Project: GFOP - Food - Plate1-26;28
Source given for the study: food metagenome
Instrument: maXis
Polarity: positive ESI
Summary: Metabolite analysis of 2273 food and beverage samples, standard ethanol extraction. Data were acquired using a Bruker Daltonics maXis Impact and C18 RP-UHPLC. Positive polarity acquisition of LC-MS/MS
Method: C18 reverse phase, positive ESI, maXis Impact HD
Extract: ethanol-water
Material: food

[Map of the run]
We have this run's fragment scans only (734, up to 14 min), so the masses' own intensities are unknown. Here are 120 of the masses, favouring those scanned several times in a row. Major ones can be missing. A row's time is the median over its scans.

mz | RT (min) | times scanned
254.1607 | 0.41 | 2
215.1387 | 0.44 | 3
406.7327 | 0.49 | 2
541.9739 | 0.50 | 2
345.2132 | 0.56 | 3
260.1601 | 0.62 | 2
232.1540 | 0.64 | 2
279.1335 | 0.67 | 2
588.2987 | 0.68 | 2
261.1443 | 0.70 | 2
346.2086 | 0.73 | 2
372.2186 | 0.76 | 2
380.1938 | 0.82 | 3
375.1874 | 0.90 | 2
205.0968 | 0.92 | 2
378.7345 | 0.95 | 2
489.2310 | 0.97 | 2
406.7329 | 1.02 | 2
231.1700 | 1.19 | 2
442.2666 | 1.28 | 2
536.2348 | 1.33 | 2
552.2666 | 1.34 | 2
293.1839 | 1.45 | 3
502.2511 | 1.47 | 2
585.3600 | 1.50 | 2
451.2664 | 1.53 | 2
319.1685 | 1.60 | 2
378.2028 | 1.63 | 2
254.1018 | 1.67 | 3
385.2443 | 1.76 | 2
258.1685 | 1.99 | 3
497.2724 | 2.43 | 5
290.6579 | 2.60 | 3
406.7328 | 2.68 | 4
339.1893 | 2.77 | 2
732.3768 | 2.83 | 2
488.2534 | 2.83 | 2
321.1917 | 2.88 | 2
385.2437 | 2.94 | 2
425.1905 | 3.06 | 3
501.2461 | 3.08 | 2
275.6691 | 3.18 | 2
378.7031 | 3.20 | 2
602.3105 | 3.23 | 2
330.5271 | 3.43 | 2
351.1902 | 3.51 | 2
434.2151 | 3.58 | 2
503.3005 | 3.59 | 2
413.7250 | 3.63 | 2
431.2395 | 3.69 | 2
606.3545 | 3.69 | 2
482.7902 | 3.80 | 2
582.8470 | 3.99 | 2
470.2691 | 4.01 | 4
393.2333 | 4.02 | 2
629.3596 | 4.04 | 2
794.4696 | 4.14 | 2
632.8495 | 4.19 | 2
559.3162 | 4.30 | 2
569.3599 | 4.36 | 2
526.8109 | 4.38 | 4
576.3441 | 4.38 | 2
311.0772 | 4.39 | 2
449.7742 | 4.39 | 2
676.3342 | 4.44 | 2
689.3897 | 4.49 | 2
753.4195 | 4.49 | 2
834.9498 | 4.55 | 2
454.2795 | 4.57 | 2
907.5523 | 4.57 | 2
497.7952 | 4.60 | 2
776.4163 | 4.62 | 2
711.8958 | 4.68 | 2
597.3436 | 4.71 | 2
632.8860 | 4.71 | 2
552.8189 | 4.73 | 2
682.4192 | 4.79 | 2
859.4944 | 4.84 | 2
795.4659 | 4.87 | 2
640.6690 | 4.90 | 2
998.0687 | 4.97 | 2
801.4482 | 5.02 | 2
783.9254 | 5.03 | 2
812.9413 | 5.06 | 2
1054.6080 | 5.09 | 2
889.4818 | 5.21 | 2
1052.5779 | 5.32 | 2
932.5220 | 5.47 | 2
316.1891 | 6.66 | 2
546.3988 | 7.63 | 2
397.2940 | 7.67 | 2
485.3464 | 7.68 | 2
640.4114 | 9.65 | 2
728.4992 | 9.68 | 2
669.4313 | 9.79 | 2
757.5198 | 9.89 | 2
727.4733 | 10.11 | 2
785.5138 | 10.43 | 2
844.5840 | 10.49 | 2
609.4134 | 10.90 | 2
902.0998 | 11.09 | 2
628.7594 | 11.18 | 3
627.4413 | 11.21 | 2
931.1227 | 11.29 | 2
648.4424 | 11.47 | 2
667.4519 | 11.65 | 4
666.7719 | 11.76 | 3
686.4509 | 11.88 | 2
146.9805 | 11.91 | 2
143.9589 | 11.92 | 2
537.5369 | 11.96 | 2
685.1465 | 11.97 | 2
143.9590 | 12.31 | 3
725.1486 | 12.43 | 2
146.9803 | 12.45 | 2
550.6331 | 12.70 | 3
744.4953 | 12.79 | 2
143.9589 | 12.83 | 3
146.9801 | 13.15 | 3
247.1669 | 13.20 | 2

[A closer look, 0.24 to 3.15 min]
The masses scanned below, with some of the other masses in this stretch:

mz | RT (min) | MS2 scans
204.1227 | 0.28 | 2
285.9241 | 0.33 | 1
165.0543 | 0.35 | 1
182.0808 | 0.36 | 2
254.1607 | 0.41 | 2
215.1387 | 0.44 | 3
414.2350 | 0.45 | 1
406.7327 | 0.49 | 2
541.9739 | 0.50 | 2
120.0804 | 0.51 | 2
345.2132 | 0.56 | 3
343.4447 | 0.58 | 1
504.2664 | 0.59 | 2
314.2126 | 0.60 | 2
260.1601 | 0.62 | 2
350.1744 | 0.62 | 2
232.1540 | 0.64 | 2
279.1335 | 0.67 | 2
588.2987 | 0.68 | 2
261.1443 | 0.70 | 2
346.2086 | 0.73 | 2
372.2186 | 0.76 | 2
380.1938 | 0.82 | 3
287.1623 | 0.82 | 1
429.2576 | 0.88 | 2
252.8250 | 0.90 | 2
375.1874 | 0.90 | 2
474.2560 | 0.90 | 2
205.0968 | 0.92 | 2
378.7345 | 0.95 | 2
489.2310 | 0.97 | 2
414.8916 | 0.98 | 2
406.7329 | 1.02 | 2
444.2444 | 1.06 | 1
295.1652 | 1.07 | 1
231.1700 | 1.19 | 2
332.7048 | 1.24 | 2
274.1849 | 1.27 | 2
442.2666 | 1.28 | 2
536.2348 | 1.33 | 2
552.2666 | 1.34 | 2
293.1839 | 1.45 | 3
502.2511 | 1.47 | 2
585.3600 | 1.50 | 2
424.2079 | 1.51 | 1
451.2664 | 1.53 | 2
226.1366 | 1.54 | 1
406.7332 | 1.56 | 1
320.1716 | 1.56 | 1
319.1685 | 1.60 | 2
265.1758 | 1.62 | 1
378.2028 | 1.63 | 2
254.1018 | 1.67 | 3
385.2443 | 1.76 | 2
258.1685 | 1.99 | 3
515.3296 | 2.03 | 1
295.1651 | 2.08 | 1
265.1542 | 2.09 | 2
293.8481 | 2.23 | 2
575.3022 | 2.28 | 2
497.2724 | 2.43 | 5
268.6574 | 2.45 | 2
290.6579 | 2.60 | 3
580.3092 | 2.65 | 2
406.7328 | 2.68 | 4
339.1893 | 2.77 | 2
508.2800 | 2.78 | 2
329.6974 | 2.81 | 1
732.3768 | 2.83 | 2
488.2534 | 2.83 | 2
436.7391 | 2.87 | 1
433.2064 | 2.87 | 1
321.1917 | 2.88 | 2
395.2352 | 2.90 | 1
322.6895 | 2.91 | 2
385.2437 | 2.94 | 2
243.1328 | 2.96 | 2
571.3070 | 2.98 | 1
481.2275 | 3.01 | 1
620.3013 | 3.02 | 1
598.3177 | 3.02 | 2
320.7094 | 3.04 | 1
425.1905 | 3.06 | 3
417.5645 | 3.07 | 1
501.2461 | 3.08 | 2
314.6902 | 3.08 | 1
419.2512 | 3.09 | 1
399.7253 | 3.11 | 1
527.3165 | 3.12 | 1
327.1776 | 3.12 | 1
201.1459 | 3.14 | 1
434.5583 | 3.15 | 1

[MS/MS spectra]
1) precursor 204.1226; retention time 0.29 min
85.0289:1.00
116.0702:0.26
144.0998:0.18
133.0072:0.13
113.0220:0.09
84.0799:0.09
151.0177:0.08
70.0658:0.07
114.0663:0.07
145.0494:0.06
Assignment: Composition C9H18NO4+; not identified further.
Annotated peaks:
  70.0658 = C4H8N+
  84.0799 = C5H10N+
  85.0289 = C4H5O2+
  116.0702 = C5H10NO2+ loss of C4H8O2
  145.0494 = C6H9O4+ loss of C3H9N

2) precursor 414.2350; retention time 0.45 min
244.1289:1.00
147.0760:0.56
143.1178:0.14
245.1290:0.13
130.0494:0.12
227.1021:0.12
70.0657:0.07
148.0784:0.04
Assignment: C18H32N5O6+; most likely C18H31N5O6 as [M+H]+. No structure assigned.
Ranked candidates for C18H31N5O6 [M+H]+:
  CC(C)CC(NC(=O)CN)C(=O)N1CCCC1C(=O)NC(CCC(N)=O)C(=O)O (in silico), p=0.06
  CCC(C)C(NC(=O)CN)C(=O)N1CCCC1C(=O)NC(CCC(N)=O)C(=O)O (in silico), p=0.05
  something else, p=0.89
Annotated peaks:
  70.0657 = C4H8N+
  130.0494 = C5H8NO3+
  143.1178 = C7H15N2O+
  147.0760 = C5H11N2O3+
  227.1021 = C10H15N2O4+
  244.1289 = C10H18N3O4+

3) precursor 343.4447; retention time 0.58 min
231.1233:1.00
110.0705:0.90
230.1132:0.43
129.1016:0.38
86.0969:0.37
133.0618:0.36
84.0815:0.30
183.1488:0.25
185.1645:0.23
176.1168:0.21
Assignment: Fragments with one fitting formula: 110.0705 C5H8N3+, 86.0969 C5H12N+. Often a marker: 110.0705 (histidine immonium), 86.0969 (leucine or isoleucine immonium); isomers are possible.

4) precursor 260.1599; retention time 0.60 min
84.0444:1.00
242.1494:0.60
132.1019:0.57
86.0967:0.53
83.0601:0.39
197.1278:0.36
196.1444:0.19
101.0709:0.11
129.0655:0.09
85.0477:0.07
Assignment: C11H22N3O4+; most likely C11H21N3O4 as [M+H]+. No structure assigned.
Ranked candidates for C11H21N3O4 [M+H]+:
  Gln-Ile, CCC(C)C(NC(=O)C(N)CCC(N)=O)C(=O)O, p=0.10
  Gln-Leu, CC(C)CC(NC(=O)C(N)CCC(N)=O)C(=O)O, p=0.06
  something else, p=0.84
Annotated peaks:
  83.0601 = C4H7N2+
  84.0444 = C4H6NO+
  86.0967 = C5H12N+
  101.0709 = C4H9N2O+
  129.0655 = C5H9N2O2+
  132.1019 = C6H14NO2+
  196.1444 = C10H18N3O+ loss of CH2O2 + H2O
  197.1278 = C10H17N2O2+ loss of CH5NO2
  242.1494 = C11H20N3O3+ loss of H2O

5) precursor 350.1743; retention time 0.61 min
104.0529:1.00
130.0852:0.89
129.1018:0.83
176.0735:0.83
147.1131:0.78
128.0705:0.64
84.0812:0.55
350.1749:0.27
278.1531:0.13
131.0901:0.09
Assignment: C14H28N3O5S+; most likely C14H27N3O5S as [M+H]+. No structure assigned.
Ranked candidates for C14H27N3O5S [M+H]+:
  CSCCC(NC(=O)C(C)O)C(=O)NC(CCCCN)C(=O)O (in silico), p=0.14
  something else, p=0.86
Annotated peaks:
  84.0812 = C5H10N+
  104.0529 = C4H10NS+
  128.0705 = C6H10NO2+
  129.1018 = C6H13N2O+
  130.0852 = C6H12NO2+
  147.1131 = C6H15N2O2+
  176.0735 = C7H14NO2S+
  278.1531 = C11H24N3O3S+ loss of C3H4O2
  350.1749 = C14H28N3O5S+ (precursor)

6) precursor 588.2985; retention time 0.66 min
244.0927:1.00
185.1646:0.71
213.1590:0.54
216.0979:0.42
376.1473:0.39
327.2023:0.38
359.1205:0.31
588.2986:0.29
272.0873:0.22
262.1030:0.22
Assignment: C24H42N7O10+; most likely C24H41N7O10 as [M+H]+. No structure assigned. Likely class: Carboxylic acids and derivatives.
Annotated peaks:
  185.1646 = C10H21N2O+
  213.1590 = C11H21N2O2+
  327.2023 = C15H27N4O4+
  376.1473 = C15H24N2O9+•
  588.2986 = C24H42N7O10+ (precursor)

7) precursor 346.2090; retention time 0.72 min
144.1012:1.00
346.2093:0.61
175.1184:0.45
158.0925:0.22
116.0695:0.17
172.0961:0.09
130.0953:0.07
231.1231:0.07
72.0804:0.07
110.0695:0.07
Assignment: C14H28N5O5+; most likely C14H27N5O5 as [M+H]+. No structure assigned.
Annotated peaks:
  72.0804 = C4H10N+
  116.0695 = C5H10NO2+
  144.1012 = C7H14NO2+
  158.0925 = C6H12N3O2+
  172.0961 = C8H14NO3+
  175.1184 = C6H15N4O2+
  346.2093 = C14H28N5O5+ (precursor)

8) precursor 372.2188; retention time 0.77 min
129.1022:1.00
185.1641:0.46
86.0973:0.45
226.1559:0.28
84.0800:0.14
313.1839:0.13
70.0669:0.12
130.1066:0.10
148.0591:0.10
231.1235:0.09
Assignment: Fragments with one fitting formula: 129.1022 C6H13N2O+, 84.0800 C5H10N+.

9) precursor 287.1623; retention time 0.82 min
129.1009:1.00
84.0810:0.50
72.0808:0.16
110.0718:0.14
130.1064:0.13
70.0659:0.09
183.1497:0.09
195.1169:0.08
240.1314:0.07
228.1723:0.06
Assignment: Fragments with one fitting formula: 84.0810 C5H10N+, 72.0808 C4H10N+. Often a marker: 84.0810 (lysine or pipecolate immonium); isomers are possible.

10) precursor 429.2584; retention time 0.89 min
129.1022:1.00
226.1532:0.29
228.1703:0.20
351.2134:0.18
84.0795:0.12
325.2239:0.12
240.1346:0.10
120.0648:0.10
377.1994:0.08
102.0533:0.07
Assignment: Fragments with one fitting formula: 129.1022 C6H13N2O+, 120.0648 C4H10NO3+.

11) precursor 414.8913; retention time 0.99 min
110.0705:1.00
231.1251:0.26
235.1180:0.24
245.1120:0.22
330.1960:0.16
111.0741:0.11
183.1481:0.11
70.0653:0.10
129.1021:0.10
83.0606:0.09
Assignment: Fragments with one fitting formula: 129.1021 C6H13N2O+, 110.0705 C5H8N3+, 83.0606 C4H7N2+, 70.0653 C4H8N+. Often a marker: 110.0705 (histidine immonium); isomers are possible.

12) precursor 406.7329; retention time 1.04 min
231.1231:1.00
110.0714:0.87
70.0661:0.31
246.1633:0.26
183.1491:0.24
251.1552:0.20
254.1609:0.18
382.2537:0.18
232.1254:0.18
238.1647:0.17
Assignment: Unassigned.

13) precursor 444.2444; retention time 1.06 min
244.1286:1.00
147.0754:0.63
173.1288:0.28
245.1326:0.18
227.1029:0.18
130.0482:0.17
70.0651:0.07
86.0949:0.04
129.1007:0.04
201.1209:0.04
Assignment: C19H34N5O7+; most likely C19H33N5O7 as [M+H]+. No structure assigned.
Ranked candidates for C19H33N5O7 [M+H]+:
  CCC(C)C(NC(=O)C(N)CO)C(=O)N1CCCC1C(=O)NC(CCC(N)=O)C(=O)O (in silico), p=0.13
  CC(C)CC(NC(=O)C(N)CO)C(=O)N1CCCC1C(=O)NC(CCC(N)=O)C(=O)O (in silico), p=0.06
  something else, p=0.81
Annotated peaks:
  70.0651 = C4H8N+
  147.0754 = C5H11N2O3+
  173.1288 = C8H17N2O2+
  227.1029 = C10H15N2O4+
  244.1286 = C10H18N3O4+

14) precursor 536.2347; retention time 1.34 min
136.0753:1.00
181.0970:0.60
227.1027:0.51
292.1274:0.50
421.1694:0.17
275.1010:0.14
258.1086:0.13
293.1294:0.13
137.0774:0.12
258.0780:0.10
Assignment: C24H34N5O9+; most likely C24H33N5O9 as [M+H]+. No structure assigned.
Ranked candidates for C24H33N5O9 [M+H]+:
  NC(=O)CCC(NC(=O)C(N)Cc1ccc(O)cc1)C(=O)NC(CCC(=O)O)C(=O)N1CCCC1C(=O)O (in silico), p=0.23
  something else, p=0.77
Annotated peaks:
  136.0753 = C8H10NO+
  181.0970 = C9H13N2O2+
  227.1027 = C10H15N2O4+
  258.1086 = C10H16N3O5+
  275.1010 = C14H15N2O4+
  292.1274 = C14H18N3O4+
  421.1694 = C19H25N4O7+

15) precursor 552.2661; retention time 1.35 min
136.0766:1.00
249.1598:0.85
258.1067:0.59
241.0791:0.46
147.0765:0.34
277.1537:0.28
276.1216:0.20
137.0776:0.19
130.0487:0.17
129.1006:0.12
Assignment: C25H38N5O9+; most likely C25H37N5O9 as [M+H]+. No structure assigned. Likely class: Polypeptides.
Ranked candidates for C25H37N5O9 [M+H]+:
  CC(C)CC(NC(=O)C(N)Cc1ccc(O)cc1)C(=O)NC(CCC(=O)O)C(=O)NC(CCC(N)=O)C(=O)O (in silico), p=0.07
  CCC(C)C(NC(=O)C(N)Cc1ccc(O)cc1)C(=O)NC(CCC(=O)O)C(=O)NC(CCC(N)=O)C(=O)O (in silico), p=0.03
  something else, p=0.90
Annotated peaks:
  130.0487 = C5H8NO3+
  147.0765 = C5H11N2O3+
  249.1598 = C14H21N2O2+
  258.1067 = C10H16N3O5+
  276.1216 = C15H18NO4+
  277.1537 = C15H21N2O3+

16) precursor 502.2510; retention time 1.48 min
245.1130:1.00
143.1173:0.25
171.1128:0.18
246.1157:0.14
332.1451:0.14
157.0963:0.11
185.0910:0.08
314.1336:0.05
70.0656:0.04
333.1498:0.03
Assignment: C21H36N5O9+; most likely C21H35N5O9 as [M+H]+. No structure assigned.
Annotated peaks:
  70.0656 = C4H8N+
  143.1173 = C7H15N2O+
  157.0963 = C7H13N2O2+
  171.1128 = C8H15N2O2+
  185.0910 = C8H13N2O3+
  245.1130 = C10H17N2O5+
  314.1336 = C13H20N3O6+
  332.1451 = C13H22N3O7+

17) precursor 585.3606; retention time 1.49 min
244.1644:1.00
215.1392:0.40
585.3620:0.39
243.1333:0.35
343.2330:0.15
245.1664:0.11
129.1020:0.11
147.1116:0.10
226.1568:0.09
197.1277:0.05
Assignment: [M+H]+ of C27H48N6O8; a weak lead is CCC(C)C(NC(=O)C(N)CCC(=O)O)C(=O)NC(C(=O)N1CCCC1C(=O)NC(CCCCN)C(=O)O)C(C)C or something close to it. Likely class: Polypeptides.
Ranked candidates for C27H48N6O8 [M+H]+:
  CCC(C)C(NC(=O)C(N)CCC(=O)O)C(=O)NC(C(=O)N1CCCC1C(=O)NC(CCCCN)C(=O)O)C(C)C, p=0.21
  something else, p=0.79
Annotated peaks:
  129.1020 = C6H13N2O+
  147.1116 = C6H15N2O2+
  197.1277 = C10H17N2O2+
  215.1392 = C10H19N2O3+
  244.1644 = C11H22N3O3+
  343.2330 = C16H31N4O4+
  585.3620 = C27H49N6O8+ (precursor)

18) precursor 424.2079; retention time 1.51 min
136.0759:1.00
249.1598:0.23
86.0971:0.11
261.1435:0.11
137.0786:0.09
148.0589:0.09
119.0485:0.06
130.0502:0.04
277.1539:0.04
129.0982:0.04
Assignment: C20H30N3O7+; most likely C20H29N3O7 as [M+H]+. No structure assigned.
Ranked candidates for C20H29N3O7 [M+H]+:
  Tyr-Leu-Glu, CC(C)CC(NC(=O)C(N)Cc1ccc(O)cc1)C(=O)NC(CCC(=O)O)C(=O)O, p=0.49
  Tyr-Ile-Glu, CCC(C)C(NC(=O)C(N)Cc1ccc(O)cc1)C(=O)NC(CCC(=O)O)C(=O)O, p=0.05
  something else, p=0.46
Annotated peaks:
  86.0971 = C5H12N+
  119.0485 = C8H7O+
  130.0502 = C5H8NO3+
  136.0759 = C8H10NO+
  249.1598 = C14H21N2O2+
  261.1435 = C11H21N2O5+

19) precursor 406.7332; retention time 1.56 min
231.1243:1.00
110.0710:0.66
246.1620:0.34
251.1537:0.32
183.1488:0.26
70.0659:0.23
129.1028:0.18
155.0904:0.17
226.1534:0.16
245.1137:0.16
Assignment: Not annotated.

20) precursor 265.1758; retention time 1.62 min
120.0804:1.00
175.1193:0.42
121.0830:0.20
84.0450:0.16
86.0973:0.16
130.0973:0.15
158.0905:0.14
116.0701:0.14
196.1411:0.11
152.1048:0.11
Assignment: Fragments with one fitting formula: 116.0701 C5H10NO2+.

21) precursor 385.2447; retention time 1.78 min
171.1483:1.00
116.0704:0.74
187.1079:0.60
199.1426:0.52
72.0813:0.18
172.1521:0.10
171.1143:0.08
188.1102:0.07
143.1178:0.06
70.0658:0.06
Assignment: C18H33N4O5+; most likely C18H32N4O5 as [M+H]+. No structure assigned. Likely class: Polypeptides.
Ranked candidates for C18H32N4O5 [M+H]+:
  CC(NC(=O)C(NC(=O)C(N)C(C)C)C(C)C)C(=O)N1CCCC1C(=O)O (in silico), p=0.22
  something else, p=0.78
Annotated peaks:
  70.0658 = C4H8N+
  72.0813 = C4H10N+
  116.0704 = C5H10NO2+
  143.1178 = C7H15N2O+
  171.1483 = C9H19N2O+
  187.1079 = C8H15N2O3+
  199.1426 = C10H19N2O2+

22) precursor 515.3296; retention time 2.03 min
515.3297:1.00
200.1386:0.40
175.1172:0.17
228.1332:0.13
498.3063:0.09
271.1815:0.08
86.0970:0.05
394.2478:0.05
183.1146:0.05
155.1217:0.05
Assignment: C22H43N8O6+; most likely C22H42N8O6 as [M+H]+. No structure assigned.
Annotated peaks:
  86.0970 = C5H12N+
  200.1386 = C9H18N3O2+
  228.1332 = C10H18N3O3+
  515.3297 = C22H43N8O6+ (precursor)

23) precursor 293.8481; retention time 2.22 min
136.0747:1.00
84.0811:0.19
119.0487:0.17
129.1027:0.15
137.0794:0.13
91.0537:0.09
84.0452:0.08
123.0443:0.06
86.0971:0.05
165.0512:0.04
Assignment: Fragments with one fitting formula: 91.0537 C7H7+, 84.0811 C5H10N+. Often a marker: 84.0811 (lysine or pipecolate immonium); isomers are possible.

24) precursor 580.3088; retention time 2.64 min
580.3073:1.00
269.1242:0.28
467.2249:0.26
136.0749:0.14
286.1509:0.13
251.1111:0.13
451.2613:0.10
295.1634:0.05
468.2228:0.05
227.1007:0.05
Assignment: C26H42N7O8+; most likely C26H41N7O8 as [M+H]+. No structure assigned. Likely class: Polypeptides.
Ranked candidates for C26H41N7O8 [M+H]+:
  CC(C)CC(NC(=O)C(Cc1ccc(O)cc1)NC(=O)C(CCCNC(=N)N)NC(=O)C(N)CCC(=O)O)C(=O)O (in silico), p=0.07
  CCC(C)C(NC(=O)C(Cc1ccc(O)cc1)NC(=O)C(CCCNC(=N)N)NC(=O)C(N)CCC(=O)O)C(=O)O (in silico), p=0.06
  something else, p=0.87
Annotated peaks:
  136.0749 = C8H10NO+
  251.1111 = C10H19O7+
  269.1242 = C11H17N4O4+
  286.1509 = C11H20N5O4+
  295.1634 = C15H23N2O4+
  468.2228 = C24H30N5O5+
  580.3073 = C26H42N7O8+ (precursor)

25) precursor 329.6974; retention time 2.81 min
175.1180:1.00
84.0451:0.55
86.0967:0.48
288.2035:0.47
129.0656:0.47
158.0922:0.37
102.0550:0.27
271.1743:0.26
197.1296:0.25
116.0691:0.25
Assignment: Fragments with one fitting formula: 129.0656 C5H9N2O2+, 102.0550 C4H8NO2+, 86.0967 C5H12N+. Often a marker: 86.0967 (leucine or isoleucine immonium); isomers are possible.

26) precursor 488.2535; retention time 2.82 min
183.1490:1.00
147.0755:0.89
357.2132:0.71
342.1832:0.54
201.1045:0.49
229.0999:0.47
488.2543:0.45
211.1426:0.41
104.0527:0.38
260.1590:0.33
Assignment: C21H38N5O6S+; most likely C21H37N5O6S as [M+H]+. No structure assigned.
Ranked candidates for C21H37N5O6S [M+H]+:
  CSCCC(N)C(=O)N1CCCC1C(=O)NC(CC(C)C)C(=O)NC(CCC(N)=O)C(=O)O (in silico), p=0.11
  CCC(C)C(NC(=O)C1CCCN1C(=O)C(N)CCSC)C(=O)NC(CCC(N)=O)C(=O)O (in silico), p=0.06
  something else, p=0.83
Annotated peaks:
  104.0527 = C4H10NS+
  147.0755 = C5H11N2O3+
  183.1490 = C10H19N2O+
  201.1045 = C9H17N2OS+
  211.1426 = C11H19N2O2+
  260.1590 = C11H22N3O4+
  342.1832 = C16H28N3O3S+
  357.2132 = C16H29N4O5+
  488.2543 = C21H38N5O6S+ (precursor)

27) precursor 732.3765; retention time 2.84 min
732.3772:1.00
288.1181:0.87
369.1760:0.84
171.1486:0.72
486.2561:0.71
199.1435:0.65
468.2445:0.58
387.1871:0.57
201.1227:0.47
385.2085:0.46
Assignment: C31H54N7O13+; most likely C31H53N7O13 as [M+H]+. No structure assigned.
Ranked candidates for C31H53N7O13 [M+H]+:
  CC(C)C(N)C(=O)NC(C(=O)NCC(=O)NC(CCC(=O)O)C(=O)NC(C(=O)NC(C(=O)NC(CCC(=O)O)C(=O)O)C(C)C)C(C)O)C(C)C (in silico), p=0.17
  something else, p=0.83
Annotated peaks:
  171.1486 = C9H19N2O+
  199.1435 = C10H19N2O2+
  201.1227 = C9H17N2O3+
  387.1871 = C16H27N4O7+
  486.2561 = C21H36N5O8+
  732.3772 = C31H54N7O13+ (precursor)

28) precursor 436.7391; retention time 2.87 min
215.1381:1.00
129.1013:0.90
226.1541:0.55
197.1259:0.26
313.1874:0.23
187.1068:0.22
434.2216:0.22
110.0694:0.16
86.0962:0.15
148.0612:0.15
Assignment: Fragments with one fitting formula: 86.0962 C5H12N+. Often a marker: 86.0962 (leucine or isoleucine immonium); isomers are possible.

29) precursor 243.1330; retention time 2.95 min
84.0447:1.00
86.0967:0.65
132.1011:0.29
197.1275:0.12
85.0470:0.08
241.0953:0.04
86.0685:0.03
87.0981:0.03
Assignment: Composition C11H19N2O4+; not identified further. Likely class: Carboxylic acids and derivatives.
Annotated peaks:
  84.0447 = C4H6NO+
  86.0967 = C5H12N+
  132.1011 = C6H14NO2+
  197.1275 = C10H17N2O2+ loss of CH2O2

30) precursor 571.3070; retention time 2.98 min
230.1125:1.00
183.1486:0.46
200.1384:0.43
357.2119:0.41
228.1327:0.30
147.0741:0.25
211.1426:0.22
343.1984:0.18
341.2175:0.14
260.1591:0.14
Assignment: C25H43N6O9+; most likely C25H42N6O9 as [M+H]+. No structure assigned.
Annotated peaks:
  183.1486 = C10H19N2O+
  200.1384 = C9H18N3O2+
  211.1426 = C11H19N2O2+
  228.1327 = C10H18N3O3+
  230.1125 = C9H16N3O4+
  260.1591 = C11H22N3O4+

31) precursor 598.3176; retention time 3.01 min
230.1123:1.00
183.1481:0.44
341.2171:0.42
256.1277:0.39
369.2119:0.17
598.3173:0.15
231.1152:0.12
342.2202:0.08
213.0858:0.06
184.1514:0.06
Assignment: C26H44N7O9+; most likely C26H43N7O9 as [M+H]+. No structure assigned.
Ranked candidates for C26H43N7O9 [M+H]+:
  CCC(C)C(NC(=O)C1CCCN1C(=O)CNC(=O)C(N)C(C)O)C(=O)N1CCCC1C(=O)NC(CC(N)=O)C(=O)O (in silico), p=0.15
  something else, p=0.85
Annotated peaks:
  183.1481 = C10H19N2O+
  213.0858 = C9H13N2O4+
  230.1123 = C9H16N3O4+
  256.1277 = C11H18N3O4+
  598.3173 = C26H44N7O9+ (precursor)

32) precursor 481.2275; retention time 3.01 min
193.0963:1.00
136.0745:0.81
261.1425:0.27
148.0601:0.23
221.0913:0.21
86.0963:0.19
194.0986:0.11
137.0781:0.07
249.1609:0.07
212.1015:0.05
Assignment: Composition C22H33N4O8+; not identified further. Likely class: Polypeptides.
Annotated peaks:
  86.0963 = C5H12N+
  136.0745 = C8H10NO+
  148.0601 = C5H10NO4+
  193.0963 = C10H13N2O2+
  212.1015 = C9H14N3O3+
  221.0913 = C11H13N2O3+
  261.1425 = C11H21N2O5+

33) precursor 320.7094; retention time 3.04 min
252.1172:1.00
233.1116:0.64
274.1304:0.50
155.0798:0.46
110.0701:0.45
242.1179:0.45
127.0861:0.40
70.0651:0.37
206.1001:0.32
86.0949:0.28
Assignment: Fragments with one fitting formula: 110.0701 C5H8N3+, 70.0651 C4H8N+. Often a marker: 110.0701 (histidine immonium), 70.0651 (proline immonium); isomers are possible.

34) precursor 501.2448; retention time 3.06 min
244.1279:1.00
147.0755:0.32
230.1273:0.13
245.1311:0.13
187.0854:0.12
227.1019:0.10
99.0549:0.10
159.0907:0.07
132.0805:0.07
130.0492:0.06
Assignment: Composition C24H33N6O6+; not identified further.
Annotated peaks:
  99.0549 = C4H7N2O+
  130.0492 = C5H8NO3+
  132.0805 = C9H10N+
  147.0755 = C5H11N2O3+
  159.0907 = C10H11N2+
  187.0854 = C11H11N2O+
  227.1019 = C10H15N2O4+
  230.1273 = C13H16N3O+
  244.1279 = C10H18N3O4+

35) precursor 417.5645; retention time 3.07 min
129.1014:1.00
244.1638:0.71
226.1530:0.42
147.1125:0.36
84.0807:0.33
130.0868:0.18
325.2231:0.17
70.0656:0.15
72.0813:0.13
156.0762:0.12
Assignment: Fragments with one fitting formula: 156.0762 C6H10N3O2+, 147.1125 C6H15N2O2+, 84.0807 C5H10N+, 72.0813 C4H10N+, 70.0656 C4H8N+. Often a marker: 84.0807 (lysine or pipecolate immonium), 70.0656 (proline immonium); isomers are possible.

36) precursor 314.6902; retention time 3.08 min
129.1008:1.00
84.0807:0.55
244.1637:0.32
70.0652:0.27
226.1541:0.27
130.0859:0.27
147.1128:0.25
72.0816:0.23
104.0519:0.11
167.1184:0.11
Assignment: Fragments with one fitting formula: 84.0807 C5H10N+, 70.0652 C4H8N+. Often a marker: 84.0807 (lysine or pipecolate immonium), 70.0652 (proline immonium); isomers are possible.

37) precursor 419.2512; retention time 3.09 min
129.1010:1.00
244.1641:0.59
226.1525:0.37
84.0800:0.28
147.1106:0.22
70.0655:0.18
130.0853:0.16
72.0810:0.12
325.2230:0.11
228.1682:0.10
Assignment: Fragments with one fitting formula: 84.0800 C5H10N+, 72.0810 C4H10N+, 70.0655 C4H8N+. Often a marker: 84.0800 (lysine or pipecolate immonium), 70.0655 (proline immonium); isomers are possible.

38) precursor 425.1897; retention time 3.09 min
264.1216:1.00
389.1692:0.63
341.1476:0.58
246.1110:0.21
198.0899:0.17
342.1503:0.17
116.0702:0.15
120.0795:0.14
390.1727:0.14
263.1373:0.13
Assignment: C20H29N2O8+; most likely C20H28N2O8 as [M+H]+. No structure assigned.
Ranked candidates for C20H28N2O8 [M+H]+:
  O=C(CNC(Cc1ccccc1)C(=O)N1CCCC1C(=O)O)C(O)C(O)C(O)CO (in silico), p=0.19
  O=C(O)C1CCCN1C(=O)C(Cc1ccccc1)NCC1(O)OC(CO)C(O)C1O (in silico), p=0.04
  something else, p=0.77
Annotated peaks:
  116.0702 = C5H10NO2+
  120.0795 = C8H10N+
  198.0899 = C13H12NO+
  246.1110 = C14H16NO3+
  263.1373 = C14H19N2O3+
  264.1216 = C14H18NO4+
  341.1476 = C19H21N2O4+
  389.1692 = C20H25N2O6+ loss of 2 H2O

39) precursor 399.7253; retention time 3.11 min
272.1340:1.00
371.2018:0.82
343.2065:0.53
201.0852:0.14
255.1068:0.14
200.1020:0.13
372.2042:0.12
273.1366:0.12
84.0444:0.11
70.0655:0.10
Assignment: Fragments with one fitting formula: 84.0444 C4H6NO+, 70.0655 C4H8N+.

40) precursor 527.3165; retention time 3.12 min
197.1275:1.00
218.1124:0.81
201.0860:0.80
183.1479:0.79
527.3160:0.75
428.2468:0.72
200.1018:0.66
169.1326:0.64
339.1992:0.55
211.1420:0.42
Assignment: C24H43N6O7+; most likely C24H42N6O7 as [M+H]+. No structure assigned. Likely class: Polypeptides.
Annotated peaks:
  169.1326 = C9H17N2O+
  183.1479 = C10H19N2O+
  197.1275 = C10H17N2O2+
  200.1018 = C8H14N3O3+
  201.0860 = C8H13N2O4+
  211.1420 = C9H17N5O+•
  218.1124 = C8H16N3O4+
  428.2468 = C19H34N5O6+ loss of C5H9NO
  527.3160 = C24H43N6O7+ (precursor)

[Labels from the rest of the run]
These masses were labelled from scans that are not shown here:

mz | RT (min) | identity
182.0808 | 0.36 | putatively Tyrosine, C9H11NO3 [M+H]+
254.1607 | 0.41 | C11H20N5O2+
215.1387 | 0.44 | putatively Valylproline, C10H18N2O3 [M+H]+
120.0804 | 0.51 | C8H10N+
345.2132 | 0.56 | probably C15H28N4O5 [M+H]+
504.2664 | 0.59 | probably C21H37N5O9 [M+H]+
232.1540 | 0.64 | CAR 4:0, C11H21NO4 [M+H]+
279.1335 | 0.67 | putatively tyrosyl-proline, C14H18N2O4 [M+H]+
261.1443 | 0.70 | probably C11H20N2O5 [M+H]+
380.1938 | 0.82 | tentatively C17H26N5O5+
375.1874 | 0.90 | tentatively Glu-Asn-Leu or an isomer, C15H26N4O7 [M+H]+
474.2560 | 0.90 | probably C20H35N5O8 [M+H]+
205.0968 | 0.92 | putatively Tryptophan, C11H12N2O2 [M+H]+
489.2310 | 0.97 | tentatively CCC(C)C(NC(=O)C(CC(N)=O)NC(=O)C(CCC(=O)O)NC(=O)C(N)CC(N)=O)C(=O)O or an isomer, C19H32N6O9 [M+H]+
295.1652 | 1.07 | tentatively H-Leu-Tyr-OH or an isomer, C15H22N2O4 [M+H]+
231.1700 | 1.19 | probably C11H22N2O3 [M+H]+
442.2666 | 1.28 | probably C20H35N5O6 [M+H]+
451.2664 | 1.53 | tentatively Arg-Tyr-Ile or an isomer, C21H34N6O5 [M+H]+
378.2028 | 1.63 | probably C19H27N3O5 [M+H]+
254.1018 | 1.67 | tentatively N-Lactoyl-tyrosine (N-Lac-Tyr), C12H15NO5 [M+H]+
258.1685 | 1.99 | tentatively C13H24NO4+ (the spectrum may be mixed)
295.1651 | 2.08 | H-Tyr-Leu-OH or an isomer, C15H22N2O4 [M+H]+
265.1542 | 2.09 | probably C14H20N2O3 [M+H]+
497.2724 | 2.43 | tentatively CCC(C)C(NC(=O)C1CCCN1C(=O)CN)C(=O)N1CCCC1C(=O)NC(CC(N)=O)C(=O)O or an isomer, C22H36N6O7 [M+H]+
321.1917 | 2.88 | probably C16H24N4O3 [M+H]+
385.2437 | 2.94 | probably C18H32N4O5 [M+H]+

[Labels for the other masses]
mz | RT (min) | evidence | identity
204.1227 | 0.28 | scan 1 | C9H18NO4+
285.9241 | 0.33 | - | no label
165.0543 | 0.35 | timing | probably [M+H-NH3]+ of the molecule that gives 182.0808 (putatively Tyrosine)
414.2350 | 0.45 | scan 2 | probably C18H31N5O6 [M+H]+
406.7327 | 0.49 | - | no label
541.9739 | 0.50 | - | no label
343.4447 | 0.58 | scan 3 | no label
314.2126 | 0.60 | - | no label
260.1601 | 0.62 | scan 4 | probably C11H21N3O4 [M+H]+
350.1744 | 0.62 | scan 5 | probably C14H27N3O5S [M+H]+
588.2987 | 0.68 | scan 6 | probably C24H41N7O10 [M+H]+
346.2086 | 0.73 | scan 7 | probably C14H27N5O5 [M+H]+
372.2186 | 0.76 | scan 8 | no label
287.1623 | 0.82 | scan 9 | no label
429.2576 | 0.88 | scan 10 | no label
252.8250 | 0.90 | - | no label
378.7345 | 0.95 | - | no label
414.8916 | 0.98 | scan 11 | no label
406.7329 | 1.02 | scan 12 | no label
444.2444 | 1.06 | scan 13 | probably C19H33N5O7 [M+H]+
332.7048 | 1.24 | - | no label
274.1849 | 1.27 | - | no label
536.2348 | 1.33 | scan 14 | probably C24H33N5O9 [M+H]+
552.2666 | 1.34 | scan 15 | probably C25H37N5O9 [M+H]+
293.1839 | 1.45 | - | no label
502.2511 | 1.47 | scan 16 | probably C21H35N5O9 [M+H]+
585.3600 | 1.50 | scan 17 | tentatively CCC(C)C(NC(=O)C(N)CCC(=O)O)C(=O)NC(C(=O)N1CCCC1C(=O)NC(CCCCN)C(=O)O)C(C)C or an isomer, C27H48N6O8 [M+H]+
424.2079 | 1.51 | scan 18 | probably C20H29N3O7 [M+H]+
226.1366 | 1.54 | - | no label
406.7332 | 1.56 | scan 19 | no label
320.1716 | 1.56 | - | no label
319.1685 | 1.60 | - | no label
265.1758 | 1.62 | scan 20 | no label
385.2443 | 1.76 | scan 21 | probably C18H32N4O5 [M+H]+
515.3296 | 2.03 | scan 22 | probably C22H42N8O6 [M+H]+
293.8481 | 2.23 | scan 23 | no label
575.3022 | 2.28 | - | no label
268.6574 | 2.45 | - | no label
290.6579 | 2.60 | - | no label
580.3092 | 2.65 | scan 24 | probably C26H41N7O8 [M+H]+
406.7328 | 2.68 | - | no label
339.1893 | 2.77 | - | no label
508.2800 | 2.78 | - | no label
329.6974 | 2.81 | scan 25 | no label
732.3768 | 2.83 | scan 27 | probably C31H53N7O13 [M+H]+
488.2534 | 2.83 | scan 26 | probably C21H37N5O6S [M+H]+
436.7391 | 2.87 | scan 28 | no label
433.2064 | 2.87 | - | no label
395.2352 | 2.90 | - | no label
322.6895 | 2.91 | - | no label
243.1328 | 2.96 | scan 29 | C11H19N2O4+
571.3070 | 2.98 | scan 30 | probably C25H42N6O9 [M+H]+
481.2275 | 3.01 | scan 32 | C22H33N4O8+
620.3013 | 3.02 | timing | probably [M+Na]+ of the molecule that gives 598.3177 (C26H43N7O9)
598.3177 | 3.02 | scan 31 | probably C26H43N7O9 [M+H]+
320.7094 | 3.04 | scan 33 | no label
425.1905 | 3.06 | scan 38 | probably C20H28N2O8 [M+H]+
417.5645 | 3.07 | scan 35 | no label
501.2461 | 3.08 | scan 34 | C24H33N6O6+
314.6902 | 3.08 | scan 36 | no label
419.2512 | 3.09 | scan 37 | no label
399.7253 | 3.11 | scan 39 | no label
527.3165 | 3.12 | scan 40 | probably C24H42N6O7 [M+H]+
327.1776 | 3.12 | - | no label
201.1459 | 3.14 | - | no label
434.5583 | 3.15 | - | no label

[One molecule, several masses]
- At 0.36 min, 2 masses probably come from one molecule, putatively Tyrosine (C9H11NO3): 182.0808 [M+H]+ and 165.0543 [M+H-NH3]+.
- At 3.02 min, 2 masses probably come from one molecule, C26H43N7O9: 598.3177 [M+H]+ and 620.3013 [M+Na]+.